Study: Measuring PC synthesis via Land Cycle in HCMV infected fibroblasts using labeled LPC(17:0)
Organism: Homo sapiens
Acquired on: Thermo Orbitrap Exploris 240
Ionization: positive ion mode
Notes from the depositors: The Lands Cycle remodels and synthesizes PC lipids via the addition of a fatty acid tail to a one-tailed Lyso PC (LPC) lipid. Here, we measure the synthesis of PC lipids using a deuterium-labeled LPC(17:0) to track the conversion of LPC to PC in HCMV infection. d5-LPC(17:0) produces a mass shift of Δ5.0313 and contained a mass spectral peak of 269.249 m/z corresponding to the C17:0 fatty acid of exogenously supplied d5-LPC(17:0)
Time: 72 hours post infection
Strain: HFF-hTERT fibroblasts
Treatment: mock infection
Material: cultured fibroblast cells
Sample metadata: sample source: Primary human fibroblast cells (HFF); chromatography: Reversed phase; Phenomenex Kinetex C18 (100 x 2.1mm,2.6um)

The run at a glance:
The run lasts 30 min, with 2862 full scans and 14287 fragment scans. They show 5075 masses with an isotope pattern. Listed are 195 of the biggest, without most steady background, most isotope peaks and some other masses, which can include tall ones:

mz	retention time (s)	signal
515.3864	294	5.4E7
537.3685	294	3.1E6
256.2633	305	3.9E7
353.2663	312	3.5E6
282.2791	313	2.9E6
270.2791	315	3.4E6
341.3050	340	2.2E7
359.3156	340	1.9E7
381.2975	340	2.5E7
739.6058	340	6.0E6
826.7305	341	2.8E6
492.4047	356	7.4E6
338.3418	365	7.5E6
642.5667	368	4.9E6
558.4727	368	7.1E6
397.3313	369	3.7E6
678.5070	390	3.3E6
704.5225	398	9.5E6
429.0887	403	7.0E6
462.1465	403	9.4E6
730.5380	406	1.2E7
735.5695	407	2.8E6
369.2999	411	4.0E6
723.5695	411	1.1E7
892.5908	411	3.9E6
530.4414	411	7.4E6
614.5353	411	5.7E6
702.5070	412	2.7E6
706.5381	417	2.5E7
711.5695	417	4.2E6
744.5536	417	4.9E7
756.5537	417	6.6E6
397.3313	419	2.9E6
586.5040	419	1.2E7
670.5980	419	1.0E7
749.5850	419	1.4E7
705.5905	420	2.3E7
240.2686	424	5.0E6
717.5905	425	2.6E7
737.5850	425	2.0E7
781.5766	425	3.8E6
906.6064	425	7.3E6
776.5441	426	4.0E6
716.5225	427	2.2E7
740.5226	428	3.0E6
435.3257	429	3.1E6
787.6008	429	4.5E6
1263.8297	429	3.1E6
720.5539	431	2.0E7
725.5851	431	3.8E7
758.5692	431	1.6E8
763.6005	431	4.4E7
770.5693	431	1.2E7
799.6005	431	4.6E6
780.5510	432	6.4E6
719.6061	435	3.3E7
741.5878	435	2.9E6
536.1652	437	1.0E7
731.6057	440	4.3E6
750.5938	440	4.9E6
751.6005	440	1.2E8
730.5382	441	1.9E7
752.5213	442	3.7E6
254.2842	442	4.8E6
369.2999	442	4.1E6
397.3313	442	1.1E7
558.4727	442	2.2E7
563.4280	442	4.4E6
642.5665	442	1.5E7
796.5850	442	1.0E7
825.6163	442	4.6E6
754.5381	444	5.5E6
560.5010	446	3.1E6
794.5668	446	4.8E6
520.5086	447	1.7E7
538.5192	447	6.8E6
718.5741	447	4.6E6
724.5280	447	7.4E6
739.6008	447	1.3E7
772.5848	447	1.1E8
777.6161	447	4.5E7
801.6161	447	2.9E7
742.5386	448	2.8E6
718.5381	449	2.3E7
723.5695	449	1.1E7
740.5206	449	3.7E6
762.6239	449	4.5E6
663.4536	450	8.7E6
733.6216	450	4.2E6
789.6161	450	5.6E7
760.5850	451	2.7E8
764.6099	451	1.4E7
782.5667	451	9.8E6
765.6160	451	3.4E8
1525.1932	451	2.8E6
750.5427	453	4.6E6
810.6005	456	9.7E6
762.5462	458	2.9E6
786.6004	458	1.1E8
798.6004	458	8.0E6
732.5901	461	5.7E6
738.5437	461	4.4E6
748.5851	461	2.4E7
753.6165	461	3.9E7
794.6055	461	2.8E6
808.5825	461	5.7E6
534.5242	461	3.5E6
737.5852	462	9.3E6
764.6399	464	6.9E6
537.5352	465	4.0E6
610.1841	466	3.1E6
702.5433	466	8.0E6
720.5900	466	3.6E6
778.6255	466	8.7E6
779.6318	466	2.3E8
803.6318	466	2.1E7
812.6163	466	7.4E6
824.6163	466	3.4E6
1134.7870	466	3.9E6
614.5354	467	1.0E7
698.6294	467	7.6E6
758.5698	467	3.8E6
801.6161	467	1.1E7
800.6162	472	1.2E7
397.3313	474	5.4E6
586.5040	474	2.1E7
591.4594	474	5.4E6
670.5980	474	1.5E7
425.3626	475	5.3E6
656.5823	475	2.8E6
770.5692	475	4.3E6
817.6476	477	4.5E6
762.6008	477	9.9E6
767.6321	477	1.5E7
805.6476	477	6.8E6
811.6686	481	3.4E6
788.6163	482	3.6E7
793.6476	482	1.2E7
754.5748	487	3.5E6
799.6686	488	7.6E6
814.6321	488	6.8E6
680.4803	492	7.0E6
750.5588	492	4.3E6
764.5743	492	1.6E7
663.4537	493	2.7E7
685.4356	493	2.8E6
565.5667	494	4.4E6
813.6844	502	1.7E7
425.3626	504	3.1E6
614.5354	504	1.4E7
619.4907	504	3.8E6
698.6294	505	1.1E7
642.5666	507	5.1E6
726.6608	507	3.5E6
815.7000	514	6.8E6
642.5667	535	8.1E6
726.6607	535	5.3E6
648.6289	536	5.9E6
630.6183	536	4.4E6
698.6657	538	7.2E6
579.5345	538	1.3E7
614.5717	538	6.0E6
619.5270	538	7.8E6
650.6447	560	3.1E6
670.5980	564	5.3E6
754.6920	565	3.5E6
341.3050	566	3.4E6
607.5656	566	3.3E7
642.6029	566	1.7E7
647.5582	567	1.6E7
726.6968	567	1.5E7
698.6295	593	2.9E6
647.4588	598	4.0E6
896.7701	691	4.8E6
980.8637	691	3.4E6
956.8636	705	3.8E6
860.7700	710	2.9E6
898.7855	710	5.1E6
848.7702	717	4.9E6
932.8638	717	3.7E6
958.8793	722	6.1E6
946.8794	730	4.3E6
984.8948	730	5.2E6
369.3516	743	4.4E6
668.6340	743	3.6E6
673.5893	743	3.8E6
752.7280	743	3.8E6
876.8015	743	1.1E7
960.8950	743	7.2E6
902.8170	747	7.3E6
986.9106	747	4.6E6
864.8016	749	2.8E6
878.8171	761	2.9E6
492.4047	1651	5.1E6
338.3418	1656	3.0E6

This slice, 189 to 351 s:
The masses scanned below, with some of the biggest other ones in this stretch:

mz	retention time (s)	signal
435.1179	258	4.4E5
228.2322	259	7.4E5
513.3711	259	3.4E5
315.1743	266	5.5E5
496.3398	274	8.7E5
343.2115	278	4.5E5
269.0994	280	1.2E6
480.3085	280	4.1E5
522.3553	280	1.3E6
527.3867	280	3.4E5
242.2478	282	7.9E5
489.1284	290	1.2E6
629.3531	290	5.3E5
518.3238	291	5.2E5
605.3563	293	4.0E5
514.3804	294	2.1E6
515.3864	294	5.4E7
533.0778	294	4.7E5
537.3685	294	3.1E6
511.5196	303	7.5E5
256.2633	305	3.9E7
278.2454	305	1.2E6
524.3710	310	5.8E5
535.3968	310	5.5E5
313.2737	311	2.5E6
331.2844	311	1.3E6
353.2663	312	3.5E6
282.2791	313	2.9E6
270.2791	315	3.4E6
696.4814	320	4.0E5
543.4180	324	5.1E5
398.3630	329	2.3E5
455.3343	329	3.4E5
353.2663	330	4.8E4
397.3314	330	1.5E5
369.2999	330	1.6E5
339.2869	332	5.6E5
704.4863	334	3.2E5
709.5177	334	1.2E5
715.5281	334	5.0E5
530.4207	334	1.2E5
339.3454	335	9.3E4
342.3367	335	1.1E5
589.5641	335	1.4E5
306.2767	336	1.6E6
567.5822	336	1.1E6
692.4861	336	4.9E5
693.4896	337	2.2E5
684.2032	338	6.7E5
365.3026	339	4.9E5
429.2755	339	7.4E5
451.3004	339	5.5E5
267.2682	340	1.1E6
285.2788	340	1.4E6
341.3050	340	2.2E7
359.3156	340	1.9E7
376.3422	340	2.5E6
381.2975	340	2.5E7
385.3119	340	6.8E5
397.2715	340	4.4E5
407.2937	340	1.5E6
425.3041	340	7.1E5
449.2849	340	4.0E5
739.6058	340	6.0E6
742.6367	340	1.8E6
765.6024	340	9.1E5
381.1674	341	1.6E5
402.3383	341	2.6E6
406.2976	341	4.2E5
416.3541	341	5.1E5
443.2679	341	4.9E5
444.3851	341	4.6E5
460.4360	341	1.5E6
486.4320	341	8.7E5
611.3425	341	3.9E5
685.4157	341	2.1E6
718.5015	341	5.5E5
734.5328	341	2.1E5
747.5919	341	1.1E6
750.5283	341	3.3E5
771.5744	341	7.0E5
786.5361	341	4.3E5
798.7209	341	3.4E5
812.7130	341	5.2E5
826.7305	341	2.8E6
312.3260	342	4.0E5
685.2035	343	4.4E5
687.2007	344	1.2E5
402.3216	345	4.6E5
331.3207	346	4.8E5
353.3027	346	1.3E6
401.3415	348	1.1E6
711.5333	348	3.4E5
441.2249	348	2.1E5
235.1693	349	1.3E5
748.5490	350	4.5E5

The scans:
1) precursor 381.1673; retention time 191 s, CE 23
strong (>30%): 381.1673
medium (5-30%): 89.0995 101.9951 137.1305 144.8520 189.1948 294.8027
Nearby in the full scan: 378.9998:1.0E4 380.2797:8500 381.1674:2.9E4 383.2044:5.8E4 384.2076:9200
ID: Ion formula probably C21H26NaO5+. This ion alone may not settle the call.

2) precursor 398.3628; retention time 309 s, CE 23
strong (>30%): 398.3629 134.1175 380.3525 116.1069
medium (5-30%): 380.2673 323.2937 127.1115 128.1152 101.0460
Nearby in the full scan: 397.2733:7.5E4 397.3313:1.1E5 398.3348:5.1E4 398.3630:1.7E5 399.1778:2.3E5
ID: A weak lead: FA 18:1 amide of diisopropanolamine, C24H47NO3, [M+H]+. (p = 0.62).
Peak assignments:
- 116.1069 C6H14NO+
- 127.1115 C8H15O+
- 134.1175 C6H16NO2+
- 323.2937 C21H39O2+ (C3H9NO lost)
- 380.3525 C24H46NO2+ (H2O lost)
- 398.3629 C24H48NO3+ precursor

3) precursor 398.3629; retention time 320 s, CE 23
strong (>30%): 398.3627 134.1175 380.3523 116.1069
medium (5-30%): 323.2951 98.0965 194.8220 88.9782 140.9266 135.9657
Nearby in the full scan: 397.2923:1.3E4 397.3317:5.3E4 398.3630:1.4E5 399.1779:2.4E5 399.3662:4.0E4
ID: A weak lead: FA 18:1 amide of diisopropanolamine, C24H47NO3, [M+H]+. (p = 0.61).
Peak assignments:
- 98.0965 C6H12N+
- 116.1069 C6H14NO+
- 134.1175 C6H16NO2+
- 323.2951 C21H39O2+ (C3H9NO lost)
- 380.3523 C24H46NO2+ (H2O lost)
- 398.3627 C24H48NO3+ precursor

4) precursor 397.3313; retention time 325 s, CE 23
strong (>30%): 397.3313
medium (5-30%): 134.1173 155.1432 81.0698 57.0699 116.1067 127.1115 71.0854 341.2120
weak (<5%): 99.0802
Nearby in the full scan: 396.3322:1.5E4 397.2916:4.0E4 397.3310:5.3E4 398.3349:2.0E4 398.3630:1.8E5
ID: The ion is C24H45O4+. (p = 1.00).
Peak assignments:
- 57.0699 C4H9+
- 71.0854 C5H11+
- 81.0698 C6H9+
- 99.0802 C6H11O+
- 127.1115 C8H15O+
- 155.1432 C10H19O+
- 397.3313 C24H45O4+ precursor

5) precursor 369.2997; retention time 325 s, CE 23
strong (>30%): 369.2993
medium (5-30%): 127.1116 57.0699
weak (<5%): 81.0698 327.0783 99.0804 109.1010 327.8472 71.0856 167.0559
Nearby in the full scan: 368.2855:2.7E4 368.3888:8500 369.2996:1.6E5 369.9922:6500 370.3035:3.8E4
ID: Ion formula probably C22H41O4+.
Peak assignments:
- 57.0699 C4H9+
- 71.0856 C5H11+
- 81.0698 C6H9+
- 99.0804 C6H11O+
- 109.1010 C8H13+
- 127.1116 C8H15O+
- 369.2993 C22H41O4+ precursor

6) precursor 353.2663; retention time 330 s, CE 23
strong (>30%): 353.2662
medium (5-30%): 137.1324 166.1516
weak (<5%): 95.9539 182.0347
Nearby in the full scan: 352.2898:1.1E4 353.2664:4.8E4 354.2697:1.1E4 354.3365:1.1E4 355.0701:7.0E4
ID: Ion formula probably C19H38NaO4+. This ion alone may not settle the call.

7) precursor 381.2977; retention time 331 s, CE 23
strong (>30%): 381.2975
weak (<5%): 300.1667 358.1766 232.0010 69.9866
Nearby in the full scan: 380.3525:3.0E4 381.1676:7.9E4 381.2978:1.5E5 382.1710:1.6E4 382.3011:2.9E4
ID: Ion formula probably C21H42NaO4+. This ion alone may not settle the call.

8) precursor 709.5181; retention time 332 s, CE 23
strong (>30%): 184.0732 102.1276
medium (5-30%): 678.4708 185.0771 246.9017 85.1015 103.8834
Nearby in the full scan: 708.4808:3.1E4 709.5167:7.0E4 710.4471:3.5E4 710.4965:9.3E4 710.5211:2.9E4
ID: No annotation.

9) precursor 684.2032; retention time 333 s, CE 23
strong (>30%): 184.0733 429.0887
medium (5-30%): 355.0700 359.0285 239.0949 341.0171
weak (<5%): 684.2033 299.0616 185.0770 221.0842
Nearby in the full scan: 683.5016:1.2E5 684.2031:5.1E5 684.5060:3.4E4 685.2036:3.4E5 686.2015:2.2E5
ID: Likely siloxane background ion. (p = 0.95)

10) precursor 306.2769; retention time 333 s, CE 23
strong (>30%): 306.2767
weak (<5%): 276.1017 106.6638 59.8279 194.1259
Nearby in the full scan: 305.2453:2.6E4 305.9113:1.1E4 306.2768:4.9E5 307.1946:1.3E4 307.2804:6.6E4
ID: The ion is C18H37NNaO+. This ion alone may not settle the call.

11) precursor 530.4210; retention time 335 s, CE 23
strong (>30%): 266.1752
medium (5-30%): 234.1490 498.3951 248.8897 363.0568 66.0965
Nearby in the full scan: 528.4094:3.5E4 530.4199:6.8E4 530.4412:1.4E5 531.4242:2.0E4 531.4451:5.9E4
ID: Likely formula C33H55NO4 ([M+H]+, ion C33H56NO4+). (p = 0.86) The spectrum may be mixed.
Peak assignments:
- 234.1490 C14H20NO2+
- 266.1752 C15H24NO3+
- 498.3951 C32H52NO3+ (CH4O lost)

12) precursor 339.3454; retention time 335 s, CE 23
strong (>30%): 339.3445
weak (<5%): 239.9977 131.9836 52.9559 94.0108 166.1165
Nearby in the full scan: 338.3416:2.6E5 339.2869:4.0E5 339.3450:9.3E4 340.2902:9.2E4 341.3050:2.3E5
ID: The ion is C22H44NO+. The selected precursor is its M+1 isotope peak. The spectrum may be mixed.

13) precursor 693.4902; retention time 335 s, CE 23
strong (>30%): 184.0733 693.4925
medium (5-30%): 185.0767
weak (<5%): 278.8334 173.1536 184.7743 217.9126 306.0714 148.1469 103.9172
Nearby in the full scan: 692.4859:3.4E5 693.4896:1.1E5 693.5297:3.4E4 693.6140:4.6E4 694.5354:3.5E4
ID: Ion formula probably C36H71NO9P+. The selected precursor is its M+1 isotope peak. (p = 0.80)

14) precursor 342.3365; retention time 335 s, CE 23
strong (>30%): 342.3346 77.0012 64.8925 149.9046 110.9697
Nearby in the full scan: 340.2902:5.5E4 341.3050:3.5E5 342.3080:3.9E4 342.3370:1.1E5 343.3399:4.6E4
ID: The ion is C21H44NO2+. This scan alone may not settle the call.

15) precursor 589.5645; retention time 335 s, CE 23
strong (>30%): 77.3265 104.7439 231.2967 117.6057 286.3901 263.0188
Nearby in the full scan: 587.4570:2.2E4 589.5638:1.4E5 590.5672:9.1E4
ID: Ion formula probably C36H74N2NaO2+. This ion alone may not settle the call. Much of the strong signal is not assigned to this ion.

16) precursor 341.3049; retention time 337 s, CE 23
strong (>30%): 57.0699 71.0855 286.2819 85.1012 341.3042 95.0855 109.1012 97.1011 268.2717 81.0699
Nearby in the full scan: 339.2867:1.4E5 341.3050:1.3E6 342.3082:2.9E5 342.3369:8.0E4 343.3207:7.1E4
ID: Probably MG 18:0, C21H42O4, as [M+H-H2O]+. (p = 0.73).
Peak assignments:
- 57.0699 C4H9+
- 71.0855 C5H11+
- 81.0699 C6H9+
- 85.1012 C6H13+
- 95.0855 C7H11+
- 97.1011 C7H13+
- 109.1012 C8H13+
- 341.3042 C21H41O3+ precursor

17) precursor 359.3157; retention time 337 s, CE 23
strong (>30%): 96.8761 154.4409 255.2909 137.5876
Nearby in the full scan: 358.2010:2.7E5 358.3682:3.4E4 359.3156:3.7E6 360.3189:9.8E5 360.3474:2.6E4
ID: Comes out with scan 7, and together they fit one molecule, C21H42O4, as [M+Na]+ there and [M+H]+ here. The ion is then C21H43O4+.

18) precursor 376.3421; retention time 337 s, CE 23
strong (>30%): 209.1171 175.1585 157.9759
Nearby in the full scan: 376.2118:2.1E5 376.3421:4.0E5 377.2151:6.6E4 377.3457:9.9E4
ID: Elutes with scan 7, and the two masses fit one molecule, C21H42O4, as [M+Na]+ there and [M+NH4]+ here. So this ion is probably C21H46NO4+.

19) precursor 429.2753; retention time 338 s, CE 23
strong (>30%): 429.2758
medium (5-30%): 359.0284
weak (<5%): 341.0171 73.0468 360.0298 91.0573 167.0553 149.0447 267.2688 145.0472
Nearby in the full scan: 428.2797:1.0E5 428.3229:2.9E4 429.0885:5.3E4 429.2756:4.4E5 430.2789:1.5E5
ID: Likely siloxane background ion. (p = 0.95)

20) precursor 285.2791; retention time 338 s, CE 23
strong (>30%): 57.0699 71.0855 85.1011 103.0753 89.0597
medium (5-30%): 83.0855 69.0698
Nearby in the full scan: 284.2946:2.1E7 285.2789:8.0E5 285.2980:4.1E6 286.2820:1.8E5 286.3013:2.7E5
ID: [M+H]+ of C18H36O2; a weak lead is stearic acid, CCCCCCCCCCCCCCCCCC(=O)O or something close to it. (p = 0.51) Class: Fatty Acyls. The spectrum may be mixed.
Peak assignments:
- 57.0699 C4H9+
- 69.0698 C5H9+
- 71.0855 C5H11+
- 83.0855 C6H11+
- 85.1011 C6H13+
- 103.0753 C5H11O2+

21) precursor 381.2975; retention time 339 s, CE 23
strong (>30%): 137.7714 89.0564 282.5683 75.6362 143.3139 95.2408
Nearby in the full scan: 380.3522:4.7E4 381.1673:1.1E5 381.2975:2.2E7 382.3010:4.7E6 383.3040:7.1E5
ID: Ion formula probably C21H42NaO4+. This ion alone may not settle the call. Much of the strong signal is not assigned to this ion.

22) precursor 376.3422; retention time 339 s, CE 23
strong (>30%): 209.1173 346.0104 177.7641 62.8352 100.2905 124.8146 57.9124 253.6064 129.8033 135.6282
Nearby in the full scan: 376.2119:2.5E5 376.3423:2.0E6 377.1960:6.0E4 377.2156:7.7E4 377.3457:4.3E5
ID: Appears at about the same time as scan 7, and the two masses fit one molecule, C21H42O4, as [M+Na]+ there and [M+NH4]+ here. That would make the ion C21H46NO4+.

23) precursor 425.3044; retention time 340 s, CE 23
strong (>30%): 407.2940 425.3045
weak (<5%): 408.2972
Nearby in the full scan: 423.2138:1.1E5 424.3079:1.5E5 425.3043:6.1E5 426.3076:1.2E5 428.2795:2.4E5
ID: Ion formula probably C28H41O3+. This scan alone may not settle the call. (p = 0.90).
Peak assignments:
- 407.2940 C28H39O2+ (H2O lost)
- 425.3045 C28H41O3+ precursor
Structure candidates for C28H40O3 [M+H]+, most likely first:
- 0.12 9alpha,11alpha-dihydroxyergosta-4,6,8(14),22-tetraen-3-one, CC(C)C(C)C=CC(C)C1CCC2=C3C=CC4=CC(=O)CCC4(C)C3(O)C(O)CC21C
- 0.05 9alpha,15alpha-dihydroxyergosta-4,6,8(14),22-tetraene-3-one, CC(C)C(C)C=CC(C)C1CC(O)C2=C3C=CC4=CC(=O)CCC4(C)C3(O)CCC21C
- 0.83 other

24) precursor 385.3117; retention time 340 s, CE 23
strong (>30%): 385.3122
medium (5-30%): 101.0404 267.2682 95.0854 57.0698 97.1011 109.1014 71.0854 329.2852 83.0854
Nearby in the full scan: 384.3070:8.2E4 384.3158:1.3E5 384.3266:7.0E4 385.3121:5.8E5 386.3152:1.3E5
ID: Unknown.

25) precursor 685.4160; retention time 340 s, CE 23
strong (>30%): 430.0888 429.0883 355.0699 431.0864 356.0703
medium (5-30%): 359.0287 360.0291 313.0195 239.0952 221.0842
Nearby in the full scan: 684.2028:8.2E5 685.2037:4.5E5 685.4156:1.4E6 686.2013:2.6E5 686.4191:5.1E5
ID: Likely siloxane background ion. This scan alone may not settle the call. (p = 0.93)

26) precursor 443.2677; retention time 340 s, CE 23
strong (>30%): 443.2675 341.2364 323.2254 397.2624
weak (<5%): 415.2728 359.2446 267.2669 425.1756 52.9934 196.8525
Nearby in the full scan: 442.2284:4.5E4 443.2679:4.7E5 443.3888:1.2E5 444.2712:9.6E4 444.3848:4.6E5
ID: Formula candidates: C20H45O6P2+, score 0.15. Precursor loses CH2O2 to 397.2624.

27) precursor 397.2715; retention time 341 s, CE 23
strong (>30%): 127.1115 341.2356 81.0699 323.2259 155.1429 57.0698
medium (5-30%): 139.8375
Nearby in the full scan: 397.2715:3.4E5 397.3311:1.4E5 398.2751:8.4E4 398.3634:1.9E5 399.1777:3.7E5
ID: Appears at about the same time as scan 7, and the two masses fit one molecule, C21H42O4, as [M+Na]+ there and [M+K]+ here. That would make the ion C21H42KO4+.
Peak assignments:
- 57.0698 C4H9+
- 81.0699 C6H9+
- 127.1115 C8H15O+
- 155.1429 C10H19O+

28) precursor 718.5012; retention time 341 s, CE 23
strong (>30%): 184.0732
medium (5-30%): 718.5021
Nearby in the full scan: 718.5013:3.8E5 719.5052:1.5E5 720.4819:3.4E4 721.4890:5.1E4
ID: Likely formula C38H74NO10P ([M+H-H2O]+, ion C38H73NO9P+). (p = 0.72). Class: Glycerophospholipids.
Peak assignments:
- 184.0732 C5H15NO4P+
- 718.5021 C38H73NO9P+ precursor

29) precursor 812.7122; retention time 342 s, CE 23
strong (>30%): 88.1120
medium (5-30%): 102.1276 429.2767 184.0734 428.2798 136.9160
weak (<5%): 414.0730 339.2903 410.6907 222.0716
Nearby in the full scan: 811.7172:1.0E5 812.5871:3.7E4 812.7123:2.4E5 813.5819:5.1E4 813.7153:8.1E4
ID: No confident match or formula.

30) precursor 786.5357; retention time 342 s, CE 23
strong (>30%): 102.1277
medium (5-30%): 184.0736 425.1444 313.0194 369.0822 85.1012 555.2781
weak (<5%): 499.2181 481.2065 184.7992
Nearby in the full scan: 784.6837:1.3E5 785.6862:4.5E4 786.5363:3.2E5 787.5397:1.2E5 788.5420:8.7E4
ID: Unknown.

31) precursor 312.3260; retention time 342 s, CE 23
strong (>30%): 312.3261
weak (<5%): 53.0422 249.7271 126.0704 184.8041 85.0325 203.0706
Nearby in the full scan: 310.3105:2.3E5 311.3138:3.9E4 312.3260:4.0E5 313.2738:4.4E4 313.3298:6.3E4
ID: Ion formula probably C20H42NO+. This scan alone may not settle the call.

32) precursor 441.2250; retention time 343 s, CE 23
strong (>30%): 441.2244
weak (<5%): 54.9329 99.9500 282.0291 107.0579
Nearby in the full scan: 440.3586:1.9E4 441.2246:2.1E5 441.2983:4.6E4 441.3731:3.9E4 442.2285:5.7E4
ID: Ion formula probably C24H34NaO6+. This scan alone may not settle the call.

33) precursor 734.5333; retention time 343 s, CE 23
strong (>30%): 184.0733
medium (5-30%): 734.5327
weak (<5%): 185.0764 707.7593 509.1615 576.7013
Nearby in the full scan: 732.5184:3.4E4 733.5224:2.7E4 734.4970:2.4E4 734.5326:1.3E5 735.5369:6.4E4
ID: Likely formula C39H76NO9P ([M+H]+, ion C39H77NO9P+). (p = 0.70).
Peak assignments:
- 184.0733 C5H15NO4P+
- 734.5327 C39H77NO9P+ precursor

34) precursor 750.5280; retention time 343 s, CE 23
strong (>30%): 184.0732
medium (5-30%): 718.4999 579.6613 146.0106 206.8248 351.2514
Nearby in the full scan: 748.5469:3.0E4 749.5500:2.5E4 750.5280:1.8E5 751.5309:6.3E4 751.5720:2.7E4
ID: A weak lead: PS 33:0, C39H76NO10P, [M+H]+. (p = 0.63).
Peak assignments:
- 184.0732 C5H15NO4P+
- 718.4999 C38H73NO9P+ (CH4O lost)

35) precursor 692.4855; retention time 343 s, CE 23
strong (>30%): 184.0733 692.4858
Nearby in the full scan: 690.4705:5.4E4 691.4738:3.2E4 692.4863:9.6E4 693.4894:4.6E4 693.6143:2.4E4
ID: Ion formula probably C36H71NO9P+. This scan alone may not settle the call. (p = 0.81).
Peak assignments:
- 184.0733 C5H15NO4P+
- 692.4858 C36H71NO9P+ precursor

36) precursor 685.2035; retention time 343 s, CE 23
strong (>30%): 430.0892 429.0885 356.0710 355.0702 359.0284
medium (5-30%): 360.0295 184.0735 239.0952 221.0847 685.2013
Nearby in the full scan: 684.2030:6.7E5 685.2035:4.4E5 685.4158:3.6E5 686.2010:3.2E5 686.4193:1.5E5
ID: Likely siloxane background ion. (p = 0.95)

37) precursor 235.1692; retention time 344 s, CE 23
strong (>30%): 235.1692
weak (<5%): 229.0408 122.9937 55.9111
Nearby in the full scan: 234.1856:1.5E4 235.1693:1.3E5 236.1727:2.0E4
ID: Ion formula probably C15H23O2+. This scan alone may not settle the call.

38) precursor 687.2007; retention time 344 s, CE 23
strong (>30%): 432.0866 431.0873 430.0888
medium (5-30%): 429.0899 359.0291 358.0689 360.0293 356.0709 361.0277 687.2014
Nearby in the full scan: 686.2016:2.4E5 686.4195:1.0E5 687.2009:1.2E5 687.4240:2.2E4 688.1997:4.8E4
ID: Formula candidates: C25H40N2O18P+, score 0.16.

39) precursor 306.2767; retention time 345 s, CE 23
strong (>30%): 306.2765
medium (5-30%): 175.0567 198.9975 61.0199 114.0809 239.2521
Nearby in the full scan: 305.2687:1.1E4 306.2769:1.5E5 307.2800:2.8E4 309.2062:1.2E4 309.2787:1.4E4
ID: The ion is C18H37NNaO+. This ion alone may not settle the call.

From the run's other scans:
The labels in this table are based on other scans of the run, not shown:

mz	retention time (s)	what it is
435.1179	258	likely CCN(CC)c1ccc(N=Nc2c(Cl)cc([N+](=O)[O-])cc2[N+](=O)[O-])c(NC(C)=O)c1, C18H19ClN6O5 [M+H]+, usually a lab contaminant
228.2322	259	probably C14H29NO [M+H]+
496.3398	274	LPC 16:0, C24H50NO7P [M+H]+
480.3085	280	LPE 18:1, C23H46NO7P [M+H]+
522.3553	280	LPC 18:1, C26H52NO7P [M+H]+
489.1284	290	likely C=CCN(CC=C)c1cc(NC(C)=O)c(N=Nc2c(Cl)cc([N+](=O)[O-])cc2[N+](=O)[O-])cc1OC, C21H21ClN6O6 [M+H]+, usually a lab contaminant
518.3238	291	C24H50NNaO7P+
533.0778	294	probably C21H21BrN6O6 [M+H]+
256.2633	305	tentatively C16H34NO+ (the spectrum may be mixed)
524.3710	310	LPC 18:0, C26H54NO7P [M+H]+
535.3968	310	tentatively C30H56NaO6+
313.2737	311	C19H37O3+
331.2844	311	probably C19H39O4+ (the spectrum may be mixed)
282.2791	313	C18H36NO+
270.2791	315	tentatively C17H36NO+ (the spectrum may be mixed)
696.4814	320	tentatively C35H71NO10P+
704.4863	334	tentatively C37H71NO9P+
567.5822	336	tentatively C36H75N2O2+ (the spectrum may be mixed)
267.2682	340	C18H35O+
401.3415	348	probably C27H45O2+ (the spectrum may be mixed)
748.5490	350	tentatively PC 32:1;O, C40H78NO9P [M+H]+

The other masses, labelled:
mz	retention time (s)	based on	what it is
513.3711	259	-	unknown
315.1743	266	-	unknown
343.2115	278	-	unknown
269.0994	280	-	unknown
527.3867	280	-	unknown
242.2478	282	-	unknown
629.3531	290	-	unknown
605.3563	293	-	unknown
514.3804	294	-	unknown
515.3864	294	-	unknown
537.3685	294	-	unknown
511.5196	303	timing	probably [2M+H]+ of the molecule that gives 256.2633 (tentatively C16H33NO)
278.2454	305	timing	probably [M+Na]+ of the molecule that gives 256.2633 (tentatively C16H33NO)
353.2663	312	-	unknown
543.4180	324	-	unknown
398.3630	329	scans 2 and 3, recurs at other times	tentatively FA 18:1 amide of diisopropanolamine, C24H47NO3 [M+H]+, usually a lab contaminant (perhaps background, or a peak's tail)
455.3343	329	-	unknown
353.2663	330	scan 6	tentatively C19H38NaO4+
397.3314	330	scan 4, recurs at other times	C24H45O4+ (perhaps background, or a peak's tail)
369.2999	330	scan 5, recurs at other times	tentatively C22H41O4+ (perhaps background, or a peak's tail)
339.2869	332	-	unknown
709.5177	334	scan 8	unknown
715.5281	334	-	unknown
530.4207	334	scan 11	probably C33H55NO4 [M+H]+ (the spectrum may be mixed)
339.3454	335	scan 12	perhaps an isotope peak of C22H44NO+
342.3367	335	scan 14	probably C21H44NO2+
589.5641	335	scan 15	tentatively C36H74N2NaO2+ (the spectrum may be mixed)
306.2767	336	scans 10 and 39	probably C18H37NNaO+
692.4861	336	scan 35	tentatively C36H71NO9P+
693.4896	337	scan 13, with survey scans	probably an isotope peak of 692.4861
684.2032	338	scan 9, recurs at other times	probably a siloxane background ion (perhaps background, or a peak's tail)
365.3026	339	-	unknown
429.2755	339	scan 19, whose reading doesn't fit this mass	unknown
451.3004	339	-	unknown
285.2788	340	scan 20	tentatively stearic acid or an isomer, C18H36O2 [M+H]+ (the spectrum may be mixed)
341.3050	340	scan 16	likely MG 18:0, C21H42O4 [M+H-H2O]+
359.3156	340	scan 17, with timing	probably [M+H]+ of the molecule that gives 381.2975 (tentatively C21H42O4)
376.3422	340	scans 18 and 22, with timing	probably [M+NH4]+ of the molecule that gives 381.2975 (tentatively C21H42O4)
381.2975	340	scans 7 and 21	tentatively C21H42NaO4+, which with 359.3156, 376.3422 and 397.2715 fits [M+Na]+ of C21H42O4
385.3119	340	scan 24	unknown
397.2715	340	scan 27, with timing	probably [M+K]+ of the molecule that gives 381.2975 (tentatively C21H42O4)
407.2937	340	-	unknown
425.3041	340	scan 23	tentatively C28H41O3+
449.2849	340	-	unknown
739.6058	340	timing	probably [2M+Na]+ of the molecule that gives 341.3050 (likely MG 18:0)
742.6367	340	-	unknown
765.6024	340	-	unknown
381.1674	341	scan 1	tentatively C21H26NaO5+
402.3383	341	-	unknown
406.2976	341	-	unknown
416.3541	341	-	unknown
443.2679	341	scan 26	unknown
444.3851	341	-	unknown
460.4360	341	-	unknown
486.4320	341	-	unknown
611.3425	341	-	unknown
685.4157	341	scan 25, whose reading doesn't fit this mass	unknown
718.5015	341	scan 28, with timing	C38H73NO9P+, probably an in-source fragment of the molecule that gives 750.5283 (tentatively PS 33:0)
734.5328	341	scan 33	probably C39H76NO9P [M+H]+
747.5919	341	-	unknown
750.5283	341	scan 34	tentatively PS 33:0, C39H76NO10P [M+H]+
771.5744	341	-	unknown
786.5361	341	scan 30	unknown
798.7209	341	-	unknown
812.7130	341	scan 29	unknown
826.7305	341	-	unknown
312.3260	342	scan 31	tentatively C20H42NO+
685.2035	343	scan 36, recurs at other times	probably a siloxane background ion (perhaps background, or a peak's tail)
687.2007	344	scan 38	unknown
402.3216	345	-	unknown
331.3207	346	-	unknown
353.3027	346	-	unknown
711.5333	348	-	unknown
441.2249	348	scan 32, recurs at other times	tentatively C24H34NaO6+ (perhaps background, or a peak's tail)
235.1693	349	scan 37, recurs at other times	tentatively C15H23O2+ (perhaps background, or a peak's tail)

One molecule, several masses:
- At 305 s, 3 masses probably come from one molecule, C16H33NO: 256.2633 [M+H]+, 278.2454 [M+Na]+ and 511.5196 [2M+H]+.
- At 340 s, 2 masses probably come from one molecule, likely MG 18:0 (C21H42O4): 341.3050 [M+H-H2O]+ and 739.6058 [2M+Na]+.
- At 340 s, 4 masses probably come from one molecule, C21H42O4: 381.2975 [M+Na]+, 359.3156 [M+H]+, 376.3422 [M+NH4]+ and 397.2715 [M+K]+.
- At 341 s, 2 masses probably come from one molecule, tentatively PS 33:0 (C39H76NO10P): 750.5283 [M+H]+ and 718.5015 fragment.